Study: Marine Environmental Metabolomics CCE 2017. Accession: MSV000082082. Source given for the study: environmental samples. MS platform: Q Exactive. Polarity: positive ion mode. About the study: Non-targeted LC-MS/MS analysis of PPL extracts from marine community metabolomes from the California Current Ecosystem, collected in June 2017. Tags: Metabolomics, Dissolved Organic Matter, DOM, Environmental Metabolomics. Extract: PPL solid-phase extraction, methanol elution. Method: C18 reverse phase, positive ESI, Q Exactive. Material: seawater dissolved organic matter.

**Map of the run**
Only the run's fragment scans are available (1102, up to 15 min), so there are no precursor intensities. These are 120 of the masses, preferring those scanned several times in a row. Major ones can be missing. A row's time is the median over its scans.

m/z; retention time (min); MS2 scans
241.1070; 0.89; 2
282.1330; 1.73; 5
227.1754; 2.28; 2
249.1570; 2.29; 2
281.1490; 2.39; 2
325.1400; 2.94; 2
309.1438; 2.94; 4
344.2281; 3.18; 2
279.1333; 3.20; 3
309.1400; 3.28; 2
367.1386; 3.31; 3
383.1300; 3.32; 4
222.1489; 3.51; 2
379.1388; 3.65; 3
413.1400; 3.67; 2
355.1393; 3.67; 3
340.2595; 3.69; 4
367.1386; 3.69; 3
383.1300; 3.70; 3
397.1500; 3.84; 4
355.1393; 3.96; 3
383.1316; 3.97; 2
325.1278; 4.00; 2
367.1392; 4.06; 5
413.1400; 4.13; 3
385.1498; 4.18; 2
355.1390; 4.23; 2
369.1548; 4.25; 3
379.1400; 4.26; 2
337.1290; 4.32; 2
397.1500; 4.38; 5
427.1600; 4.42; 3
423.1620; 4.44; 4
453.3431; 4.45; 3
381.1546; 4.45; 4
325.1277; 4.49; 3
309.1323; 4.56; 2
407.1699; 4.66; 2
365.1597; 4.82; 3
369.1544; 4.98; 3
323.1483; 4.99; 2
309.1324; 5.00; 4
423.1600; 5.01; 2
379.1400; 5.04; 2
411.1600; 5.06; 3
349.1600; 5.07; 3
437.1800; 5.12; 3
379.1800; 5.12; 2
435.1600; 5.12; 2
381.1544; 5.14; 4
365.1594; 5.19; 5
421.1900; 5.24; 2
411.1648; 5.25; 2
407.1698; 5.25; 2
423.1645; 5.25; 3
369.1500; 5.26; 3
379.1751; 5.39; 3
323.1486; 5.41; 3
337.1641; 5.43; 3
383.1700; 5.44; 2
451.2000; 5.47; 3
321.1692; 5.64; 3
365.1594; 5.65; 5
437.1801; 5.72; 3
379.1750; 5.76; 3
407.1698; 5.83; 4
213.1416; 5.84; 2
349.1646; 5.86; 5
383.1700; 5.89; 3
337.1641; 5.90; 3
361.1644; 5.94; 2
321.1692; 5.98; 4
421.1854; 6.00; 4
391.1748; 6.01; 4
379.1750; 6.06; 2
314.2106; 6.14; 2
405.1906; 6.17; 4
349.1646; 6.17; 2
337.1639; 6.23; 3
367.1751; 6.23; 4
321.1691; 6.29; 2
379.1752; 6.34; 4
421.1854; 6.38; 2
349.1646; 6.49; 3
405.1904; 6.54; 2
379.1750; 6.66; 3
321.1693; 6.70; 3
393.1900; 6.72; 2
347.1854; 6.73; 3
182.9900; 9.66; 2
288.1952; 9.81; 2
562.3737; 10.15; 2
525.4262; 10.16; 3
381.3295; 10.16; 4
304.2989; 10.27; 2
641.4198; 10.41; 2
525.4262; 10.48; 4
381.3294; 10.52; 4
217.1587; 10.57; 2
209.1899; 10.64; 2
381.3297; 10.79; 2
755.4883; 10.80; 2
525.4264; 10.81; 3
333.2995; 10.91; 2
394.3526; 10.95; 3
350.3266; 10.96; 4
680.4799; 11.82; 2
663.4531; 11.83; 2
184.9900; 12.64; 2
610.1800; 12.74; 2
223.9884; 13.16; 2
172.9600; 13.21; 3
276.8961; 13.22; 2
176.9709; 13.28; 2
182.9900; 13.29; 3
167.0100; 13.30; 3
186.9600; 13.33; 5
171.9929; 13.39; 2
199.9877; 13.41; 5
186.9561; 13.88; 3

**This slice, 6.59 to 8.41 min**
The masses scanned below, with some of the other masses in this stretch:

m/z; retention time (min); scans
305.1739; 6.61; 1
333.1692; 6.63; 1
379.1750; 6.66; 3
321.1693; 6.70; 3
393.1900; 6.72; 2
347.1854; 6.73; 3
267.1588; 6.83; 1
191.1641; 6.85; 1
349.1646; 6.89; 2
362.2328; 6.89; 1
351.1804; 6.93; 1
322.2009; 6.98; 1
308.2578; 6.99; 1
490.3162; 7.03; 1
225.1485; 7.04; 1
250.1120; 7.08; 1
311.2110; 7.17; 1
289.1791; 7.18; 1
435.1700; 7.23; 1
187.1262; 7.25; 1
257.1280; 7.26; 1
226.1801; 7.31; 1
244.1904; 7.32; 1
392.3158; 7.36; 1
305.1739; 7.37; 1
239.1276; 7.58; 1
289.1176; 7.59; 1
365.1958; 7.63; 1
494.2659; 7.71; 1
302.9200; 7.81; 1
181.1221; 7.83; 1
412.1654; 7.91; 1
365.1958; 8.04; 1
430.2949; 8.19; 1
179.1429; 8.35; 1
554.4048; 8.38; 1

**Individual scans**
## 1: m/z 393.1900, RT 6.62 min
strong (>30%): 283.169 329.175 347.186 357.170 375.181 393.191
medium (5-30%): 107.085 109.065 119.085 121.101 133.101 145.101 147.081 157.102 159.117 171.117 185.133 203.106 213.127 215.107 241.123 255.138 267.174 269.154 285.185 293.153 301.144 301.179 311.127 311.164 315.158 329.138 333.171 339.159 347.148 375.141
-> Likely formula C21H28O7 ([M+H]+, ion C21H29O7+). Estimated probability 0.87. Class: Prenol lipids.
Peaks: 107.085 = C8H11+; 109.065 = C7H9O+; 119.085 = C9H11+; 121.101 = C9H13+; 133.101 = C10H13+; 145.101 = C11H13+; 147.081 = C10H11O+; 157.102 = C12H13+; 159.117 = C12H15+; 171.117 = C13H15+; 185.133 = C14H17+; 203.106 = C13H15O2+; 213.127 = C15H17O+; 215.107 = C14H15O2+; 241.123 = C16H17O2+; 255.138 = C17H19O2+; 267.174 = C19H23O+; 269.154 = C18H21O2+; 283.169 = C19H23O2+; 285.185 = C19H25O2+; 293.153 = C20H21O2+; 301.144 = C18H21O4+ (loss of C3H8O3); 301.179 = C19H25O3+ (loss of C2H4O4); 311.164 = C20H23O3+; 315.158 = C19H23O4+ (loss of C2H6O3); 329.138 = C19H21O5+; 329.175 = C20H25O4+ (loss of CH2O2 + H2O); 339.159 = C21H23O4+ (loss of 3 H2O); 347.148 = C19H23O6+ (loss of C2H6O); 347.186 = C20H27O5+ (loss of CH2O2); 357.170 = C21H25O5+ (loss of 2 H2O); 375.181 = C21H27O6+ (loss of H2O); 393.191 = C21H29O7+ (precursor)

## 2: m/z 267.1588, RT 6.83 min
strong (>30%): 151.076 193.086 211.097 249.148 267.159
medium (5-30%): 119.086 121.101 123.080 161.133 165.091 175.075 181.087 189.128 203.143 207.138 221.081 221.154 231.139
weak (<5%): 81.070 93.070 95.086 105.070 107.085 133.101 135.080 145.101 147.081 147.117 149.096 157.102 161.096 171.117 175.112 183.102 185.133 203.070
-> Likely formula C15H22O4 ([M+H]+, ion C15H23O4+). Estimated probability 0.80.
Peaks: 81.070 = C6H9+; 105.070 = C8H9+; 107.085 = C8H11+; 119.086 = C9H11+; 121.101 = C9H13+; 123.080 = C8H11O+; 133.101 = C10H13+; 135.080 = C9H11O+; 145.101 = C11H13+; 147.081 = C10H11O+; 149.096 = C10H13O+; 151.076 = C9H11O2+; 157.102 = C12H13+; 161.096 = C11H13O+; 161.133 = C12H17+; 165.091 = C10H13O2+; 175.112 = C12H15O+ (loss of C3H8O3); 181.087 = C10H13O3+ (loss of C5H10O); 183.102 = C10H15O3+ (loss of C5H8O); 189.128 = C13H17O+ (loss of C2H6O3); 193.086 = C11H13O3+ (loss of C4H10O); 203.143 = C14H19O+ (loss of CH2O2 + H2O); 207.138 = C13H19O2+ (loss of C2H4O2); 211.097 = C11H15O4+ (loss of C4H8); 221.154 = C14H21O2+ (loss of CH2O2); 231.139 = C15H19O2+ (loss of 2 H2O); 249.148 = C15H21O3+ (loss of H2O); 267.159 = C15H23O4+ (precursor)

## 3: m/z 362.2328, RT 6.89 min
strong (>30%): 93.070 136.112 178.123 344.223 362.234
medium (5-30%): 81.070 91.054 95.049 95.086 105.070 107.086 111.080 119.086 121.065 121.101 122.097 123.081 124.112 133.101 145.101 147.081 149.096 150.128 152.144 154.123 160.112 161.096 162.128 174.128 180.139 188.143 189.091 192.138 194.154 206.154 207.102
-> Likely formula C21H31NO4 ([M+H]+, ion C21H32NO4+). Estimated probability 0.83.
Peaks: 81.070 = C6H9+; 91.054 = C7H7+; 93.070 = C7H9+; 95.049 = C6H7O+; 95.086 = C7H11+; 105.070 = C8H9+; 107.086 = C8H11+; 111.080 = C7H11O+; 119.086 = C9H11+; 121.065 = C8H9O+; 121.101 = C9H13+; 122.097 = C8H12N+; 123.081 = C8H11O+; 124.112 = C8H14N+; 133.101 = C10H13+; 136.112 = C9H14N+; 145.101 = C11H13+; 147.081 = C10H11O+; 149.096 = C10H13O+; 150.128 = C10H16N+; 152.144 = C10H18N+; 154.123 = C9H16NO+; 160.112 = C11H14N+; 161.096 = C11H13O+; 162.128 = C11H16N+; 174.128 = C12H16N+; 178.123 = C11H16NO+; 180.139 = C11H18NO+; 188.143 = C13H18N+; 189.091 = C12H13O2+; 192.138 = C12H18NO+; 194.154 = C12H20NO+; 206.154 = C13H20NO+; 207.102 = C12H15O3+; 344.223 = C21H30NO3+ (loss of H2O); 362.234 = C21H32NO4+ (precursor)

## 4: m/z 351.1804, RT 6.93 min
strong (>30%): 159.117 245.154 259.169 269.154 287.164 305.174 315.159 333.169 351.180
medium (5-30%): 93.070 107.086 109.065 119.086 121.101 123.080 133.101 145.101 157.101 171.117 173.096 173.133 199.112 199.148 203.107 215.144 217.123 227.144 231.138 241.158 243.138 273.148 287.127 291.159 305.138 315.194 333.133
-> Likely formula C19H26O6 ([M+H]+, ion C19H27O6+). Estimated probability 0.91.
Peaks: 93.070 = C7H9+; 107.086 = C8H11+; 109.065 = C7H9O+; 119.086 = C9H11+; 121.101 = C9H13+; 123.080 = C8H11O+; 133.101 = C10H13+; 145.101 = C11H13+; 157.101 = C12H13+; 159.117 = C12H15+; 171.117 = C13H15+; 173.096 = C12H13O+; 173.133 = C13H17+; 199.112 = C14H15O+; 199.148 = C15H19+; 203.107 = C13H15O2+; 215.144 = C15H19O+; 217.123 = C14H17O2+; 227.144 = C16H19O+; 231.138 = C15H19O2+; 241.158 = C17H21O+; 243.138 = C16H19O2+; 245.154 = C16H21O2+; 259.169 = C17H23O2+ (loss of C2H4O4); 269.154 = C18H21O2+; 273.148 = C17H21O3+ (loss of C2H6O3); 287.127 = C17H19O4+; 287.164 = C18H23O3+ (loss of CH2O2 + H2O); 291.159 = C17H23O4+ (loss of C2H4O2); 305.138 = C17H21O5+ (loss of C2H6O); 305.174 = C18H25O4+ (loss of CH2O2); 315.159 = C19H23O4+ (loss of 2 H2O); 333.169 = C19H25O5+ (loss of H2O); 351.180 = C19H27O6+ (precursor)

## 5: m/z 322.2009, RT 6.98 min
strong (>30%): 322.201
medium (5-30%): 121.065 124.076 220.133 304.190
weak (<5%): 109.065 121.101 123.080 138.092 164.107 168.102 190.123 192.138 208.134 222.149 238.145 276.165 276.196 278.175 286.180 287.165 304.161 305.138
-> The ion is C18H28NO4+. Estimated probability 1.00.
Peaks: 109.065 = C7H9O+; 121.065 = C8H9O+; 121.101 = C9H13+; 123.080 = C8H11O+; 124.076 = C7H10NO+; 138.092 = C8H12NO+; 164.107 = C10H14NO+; 168.102 = C9H14NO2+; 190.123 = C12H16NO+; 192.138 = C12H18NO+; 208.134 = C12H18NO2+; 220.133 = C13H18NO2+; 222.149 = C13H20NO2+; 238.145 = C13H20NO3+ (loss of C5H8O); 276.196 = C17H26NO2+ (loss of CH2O2); 278.175 = C16H24NO3+ (loss of C2H4O); 286.180 = C18H24NO2+ (loss of 2 H2O); 287.165 = C18H23O3+ (loss of H2O + NH3); 304.190 = C18H26NO3+ (loss of H2O); 322.201 = C18H28NO4+ (precursor)

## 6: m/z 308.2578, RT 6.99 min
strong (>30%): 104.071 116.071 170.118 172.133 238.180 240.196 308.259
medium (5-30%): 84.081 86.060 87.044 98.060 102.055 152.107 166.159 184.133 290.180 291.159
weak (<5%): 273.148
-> The ion is C19H34NO2+. Estimated probability 1.00.
Peaks: 84.081 = C5H10N+; 86.060 = C4H8NO+; 87.044 = C4H7O2+; 98.060 = C5H8NO+; 102.055 = C4H8NO2+; 104.071 = C4H10NO2+; 116.071 = C5H10NO2+; 152.107 = C9H14NO+; 166.159 = C11H20N+; 170.118 = C9H16NO2+; 172.133 = C9H18NO2+; 184.133 = C10H18NO2+; 238.180 = C14H24NO2+ (loss of C5H10); 240.196 = C14H26NO2+ (loss of C5H8); 308.259 = C19H34NO2+ (precursor)

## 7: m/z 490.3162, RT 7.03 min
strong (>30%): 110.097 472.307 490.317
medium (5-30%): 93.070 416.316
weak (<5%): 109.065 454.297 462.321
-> The ion is C28H44NO6+. Estimated probability 1.00.
Peaks: 93.070 = C7H9+; 110.097 = C7H12N+; 416.316 = C26H42NO3+ (loss of C2H2O3); 462.321 = C27H44NO5+ (loss of CO); 472.307 = C28H42NO5+ (loss of H2O); 490.317 = C28H44NO6+ (precursor)

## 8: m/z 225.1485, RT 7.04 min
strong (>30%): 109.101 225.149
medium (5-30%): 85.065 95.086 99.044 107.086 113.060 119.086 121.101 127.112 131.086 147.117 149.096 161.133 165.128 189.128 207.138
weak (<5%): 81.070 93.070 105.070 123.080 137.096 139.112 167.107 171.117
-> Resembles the [M+H]+ spectrum of 7-methylidene-10-oxo-4-propan-2-ylundec-5-enoic acid (C=C(C=CC(CCC(=O)O)C(C)C)CCC(C)=O, m/z 253.1798); the precursor differs by -C2H4. 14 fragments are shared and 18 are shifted. Ion C13H21O3+, neutral C13H20O3. The scaffold is a hypothesis.
Peaks: 81.070 = C6H9+; 85.065 = C5H9O+; 93.070 = C7H9+; 95.086 = C7H11+; 99.044 = C5H7O2+; 105.070 = C8H9+; 107.086 = C8H11+; 109.101 = C8H13+; 113.060 = C6H9O2+; 119.086 = C9H11+; 121.101 = C9H13+; 123.080 = C8H11O+; 127.112 = C8H15O+ (loss of C5H6O2); 131.086 = C10H11+; 137.096 = C9H13O+ (loss of C4H8O2); 139.112 = C9H15O+ (loss of C4H6O2); 147.117 = C11H15+ (loss of C2H6O3); 149.096 = C10H13O+ (loss of C3H8O2); 161.133 = C12H17+ (loss of CH2O2 + H2O); 165.128 = C11H17O+ (loss of C2H4O2); 167.107 = C10H15O2+ (loss of C3H6O); 171.117 = C13H15+ (loss of 3 H2O); 189.128 = C13H17O+ (loss of 2 H2O); 207.138 = C13H19O2+ (loss of H2O); 225.149 = C13H21O3+ (precursor)

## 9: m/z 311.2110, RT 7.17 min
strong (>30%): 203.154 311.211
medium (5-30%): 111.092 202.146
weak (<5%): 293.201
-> Best ion formula, uncertain: C20H27N2O+. Estimated probability 0.79.
Peaks: 111.092 = C6H11N2+; 202.146 = C13H18N2+•; 203.154 = C13H19N2+; 311.211 = C20H27N2O+ (precursor)

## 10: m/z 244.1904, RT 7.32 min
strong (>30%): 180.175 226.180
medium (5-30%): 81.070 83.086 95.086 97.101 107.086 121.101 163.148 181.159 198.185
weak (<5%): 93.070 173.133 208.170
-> Likely formula C13H25NO3 ([M+H]+, ion C13H26NO3+). Estimated probability 0.99.
Structure candidates for C13H25NO3 [M+H]+, most likely first: 13-amino-13-oxotridecanoic acid, NC(=O)CCCCCCCCCCCC(=O)O (in silico): 21%; other: 79%
Peaks: 81.070 = C6H9+; 83.086 = C6H11+; 95.086 = C7H11+; 97.101 = C7H13+; 107.086 = C8H11+; 121.101 = C9H13+; 163.148 = C12H19+; 173.133 = C13H17+; 180.175 = C12H22N+ (loss of CH2O2 + H2O); 181.159 = C12H21O+ (loss of CH5NO2); 198.185 = C12H24NO+ (loss of CH2O2); 208.170 = C13H22NO+ (loss of 2 H2O); 226.180 = C13H24NO2+ (loss of H2O)

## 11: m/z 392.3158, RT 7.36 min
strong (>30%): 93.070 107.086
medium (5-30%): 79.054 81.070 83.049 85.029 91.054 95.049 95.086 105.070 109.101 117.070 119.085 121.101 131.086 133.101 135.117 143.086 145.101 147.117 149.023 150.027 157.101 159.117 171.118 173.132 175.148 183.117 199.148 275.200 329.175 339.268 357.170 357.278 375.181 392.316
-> Likely formula C24H38O3 ([M+NH4]+, ion C24H42NO3+). Estimated probability 0.83.
Peaks: 79.054 = C6H7+; 81.070 = C6H9+; 83.049 = C5H7O+; 85.029 = C4H5O2+; 91.054 = C7H7+; 93.070 = C7H9+; 95.049 = C6H7O+; 95.086 = C7H11+; 105.070 = C8H9+; 107.086 = C8H11+; 109.101 = C8H13+; 117.070 = C9H9+; 119.085 = C9H11+; 121.101 = C9H13+; 131.086 = C10H11+; 133.101 = C10H13+; 135.117 = C10H15+; 143.086 = C11H11+; 145.101 = C11H13+; 147.117 = C11H15+; 149.023 = C8H5O3+; 157.101 = C12H13+; 159.117 = C12H15+; 171.118 = C13H15+; 173.132 = C13H17+; 175.148 = C13H19+; 183.117 = C14H15+; 199.148 = C15H19+; 275.200 = C18H27O2+; 339.268 = C24H35O+ (loss of 2 H2O + NH3); 357.278 = C24H37O2+ (loss of H2O + NH3); 392.316 = C24H42NO3+ (precursor)

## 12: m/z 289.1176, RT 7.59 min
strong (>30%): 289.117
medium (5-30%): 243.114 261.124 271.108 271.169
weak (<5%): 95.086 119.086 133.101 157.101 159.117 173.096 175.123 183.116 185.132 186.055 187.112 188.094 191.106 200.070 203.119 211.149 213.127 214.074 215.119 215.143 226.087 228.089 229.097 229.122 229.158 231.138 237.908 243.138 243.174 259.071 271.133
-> Likely formula C15H16N2O4 ([M+H]+, ion C15H17N2O4+). Estimated probability 0.96.
Peaks: 95.086 = C7H11+; 119.086 = C9H11+; 133.101 = C10H13+; 159.117 = C12H15+; 173.096 = C12H13O+; 175.123 = C11H15N2+; 185.132 = C14H17+; 186.055 = C11H8NO2+; 187.112 = C13H15O+; 203.119 = C12H15N2O+ (loss of C3H2O3); 214.074 = C12H10N2O2+•; 215.119 = C13H15N2O+ (loss of C2H2O3); 229.097 = C13H13N2O2+ (loss of C2H4O2); 259.071 = C13H11N2O4+ (loss of C2H6); 261.124 = C14H17N2O3+ (loss of CO); 271.108 = C15H15N2O3+ (loss of H2O); 289.117 = C15H17N2O4+ (precursor)

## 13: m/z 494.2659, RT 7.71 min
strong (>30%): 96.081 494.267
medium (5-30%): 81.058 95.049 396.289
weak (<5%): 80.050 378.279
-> Formula C26H40NO6P ([M+H]+), rings plus double bonds: 8. No structure assigned.
Peaks: 95.049 = C6H7O+; 96.081 = C6H10N+; 396.289 = C26H38NO2+ (loss of H3PO4); 494.267 = C26H41NO6P+ (precursor)

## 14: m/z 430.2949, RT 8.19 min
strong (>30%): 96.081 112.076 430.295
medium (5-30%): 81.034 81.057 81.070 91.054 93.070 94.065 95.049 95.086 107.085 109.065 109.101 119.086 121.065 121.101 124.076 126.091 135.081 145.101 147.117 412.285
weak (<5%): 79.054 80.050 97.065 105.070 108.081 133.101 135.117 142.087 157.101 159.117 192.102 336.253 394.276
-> The ion is C26H40NO4+. Estimated probability 1.00.
Peaks: 79.054 = C6H7+; 81.034 = C5H5O+; 81.070 = C6H9+; 91.054 = C7H7+; 93.070 = C7H9+; 94.065 = C6H8N+; 95.049 = C6H7O+; 95.086 = C7H11+; 96.081 = C6H10N+; 97.065 = C6H9O+; 105.070 = C8H9+; 107.085 = C8H11+; 108.081 = C7H10N+; 109.065 = C7H9O+; 109.101 = C8H13+; 112.076 = C6H10NO+; 119.086 = C9H11+; 121.065 = C8H9O+; 121.101 = C9H13+; 124.076 = C7H10NO+; 126.091 = C7H12NO+; 133.101 = C10H13+; 135.081 = C9H11O+; 135.117 = C10H15+; 145.101 = C11H13+; 147.117 = C11H15+; 159.117 = C12H15+; 192.102 = C11H14NO2+; 336.253 = C20H34NO3+ (loss of C6H6O); 412.285 = C26H38NO3+ (loss of H2O); 430.295 = C26H40NO4+ (precursor)

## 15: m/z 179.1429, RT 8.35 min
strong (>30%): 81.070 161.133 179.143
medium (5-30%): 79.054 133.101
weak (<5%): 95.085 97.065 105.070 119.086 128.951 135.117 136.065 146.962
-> The ion is C12H19O+. Estimated probability 1.00.
Peaks: 79.054 = C6H7+; 81.070 = C6H9+ (loss of C6H10O); 133.101 = C10H13+ (loss of C2H6O); 161.133 = C12H17+ (loss of H2O); 179.143 = C12H19O+ (precursor)

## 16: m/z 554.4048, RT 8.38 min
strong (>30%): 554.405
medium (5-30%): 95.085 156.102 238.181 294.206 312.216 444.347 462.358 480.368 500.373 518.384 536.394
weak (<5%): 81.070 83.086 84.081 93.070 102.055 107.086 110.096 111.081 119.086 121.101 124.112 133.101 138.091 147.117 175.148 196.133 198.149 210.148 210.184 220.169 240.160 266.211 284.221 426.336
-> Likely formula C31H55NO7 ([M+H]+, ion C31H56NO7+). Estimated probability 0.89.
Peaks: 81.070 = C6H9+; 83.086 = C6H11+; 84.081 = C5H10N+; 93.070 = C7H9+; 95.085 = C7H11+; 102.055 = C4H8NO2+; 107.086 = C8H11+; 110.096 = C7H12N+; 111.081 = C7H11O+; 119.086 = C9H11+; 121.101 = C9H13+; 124.112 = C8H14N+; 133.101 = C10H13+; 138.091 = C8H12NO+; 147.117 = C11H15+; 156.102 = C8H14NO2+; 175.148 = C13H19+; 196.133 = C11H18NO2+; 198.149 = C11H20NO2+; 210.148 = C12H20NO2+; 210.184 = C13H24NO+; 220.169 = C14H22NO+; 238.181 = C14H24NO2+; 240.160 = C13H22NO3+; 266.211 = C16H28NO2+; 284.221 = C16H30NO3+; 294.206 = C17H28NO3+; 426.336 = C28H44NO2+; 444.347 = C28H46NO3+; 462.358 = C28H48NO4+ (loss of C3H8O3); 480.368 = C28H50NO5+ (loss of C3H6O2); 500.373 = C31H50NO4+ (loss of 3 H2O); 518.384 = C31H52NO5+ (loss of 2 H2O); 536.394 = C31H54NO6+ (loss of H2O); 554.405 = C31H56NO7+ (precursor)

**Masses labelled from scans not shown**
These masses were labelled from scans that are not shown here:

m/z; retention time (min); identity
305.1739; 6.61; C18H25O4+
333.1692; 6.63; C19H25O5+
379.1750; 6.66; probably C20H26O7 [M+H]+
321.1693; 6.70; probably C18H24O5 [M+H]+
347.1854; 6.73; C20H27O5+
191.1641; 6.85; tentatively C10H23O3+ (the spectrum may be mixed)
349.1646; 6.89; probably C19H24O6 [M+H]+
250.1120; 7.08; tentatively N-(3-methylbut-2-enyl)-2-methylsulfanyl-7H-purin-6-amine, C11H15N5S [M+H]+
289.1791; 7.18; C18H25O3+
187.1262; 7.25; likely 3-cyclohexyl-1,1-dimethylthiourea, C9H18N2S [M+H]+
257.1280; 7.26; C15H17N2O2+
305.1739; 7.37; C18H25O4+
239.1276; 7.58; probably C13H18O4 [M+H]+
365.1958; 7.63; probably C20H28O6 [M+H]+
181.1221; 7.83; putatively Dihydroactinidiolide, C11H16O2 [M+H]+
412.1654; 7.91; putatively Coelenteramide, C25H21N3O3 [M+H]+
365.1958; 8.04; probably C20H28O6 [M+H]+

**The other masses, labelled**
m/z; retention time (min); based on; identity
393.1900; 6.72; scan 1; probably C21H28O7 [M+H]+
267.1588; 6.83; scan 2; probably C15H22O4 [M+H]+
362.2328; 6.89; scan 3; probably C21H31NO4 [M+H]+
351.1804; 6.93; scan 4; probably C19H26O6 [M+H]+
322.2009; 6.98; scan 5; C18H28NO4+
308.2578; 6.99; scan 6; C19H34NO2+
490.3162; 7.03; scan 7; C28H44NO6+
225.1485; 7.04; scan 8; probably C13H20O3 [M+H]+
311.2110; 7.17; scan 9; tentatively C20H27N2O+
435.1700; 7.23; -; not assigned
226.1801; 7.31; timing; probably [M+H-H2O]+ of the molecule that gives 244.1904 (C13H25NO3)
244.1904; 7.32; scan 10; probably C13H25NO3 [M+H]+
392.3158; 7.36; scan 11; probably C24H38O3 [M+NH4]+
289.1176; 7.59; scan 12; probably C15H16N2O4 [M+H]+
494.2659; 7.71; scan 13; probably C26H40NO6P [M+H]+
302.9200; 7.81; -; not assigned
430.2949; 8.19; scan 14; C26H40NO4+
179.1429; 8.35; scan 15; C12H19O+
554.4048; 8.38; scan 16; probably C31H55NO7 [M+H]+

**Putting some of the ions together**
- At 7.32 min, 2 masses probably come from one molecule, C13H25NO3: 244.1904 [M+H]+ and 226.1801 [M+H-H2O]+.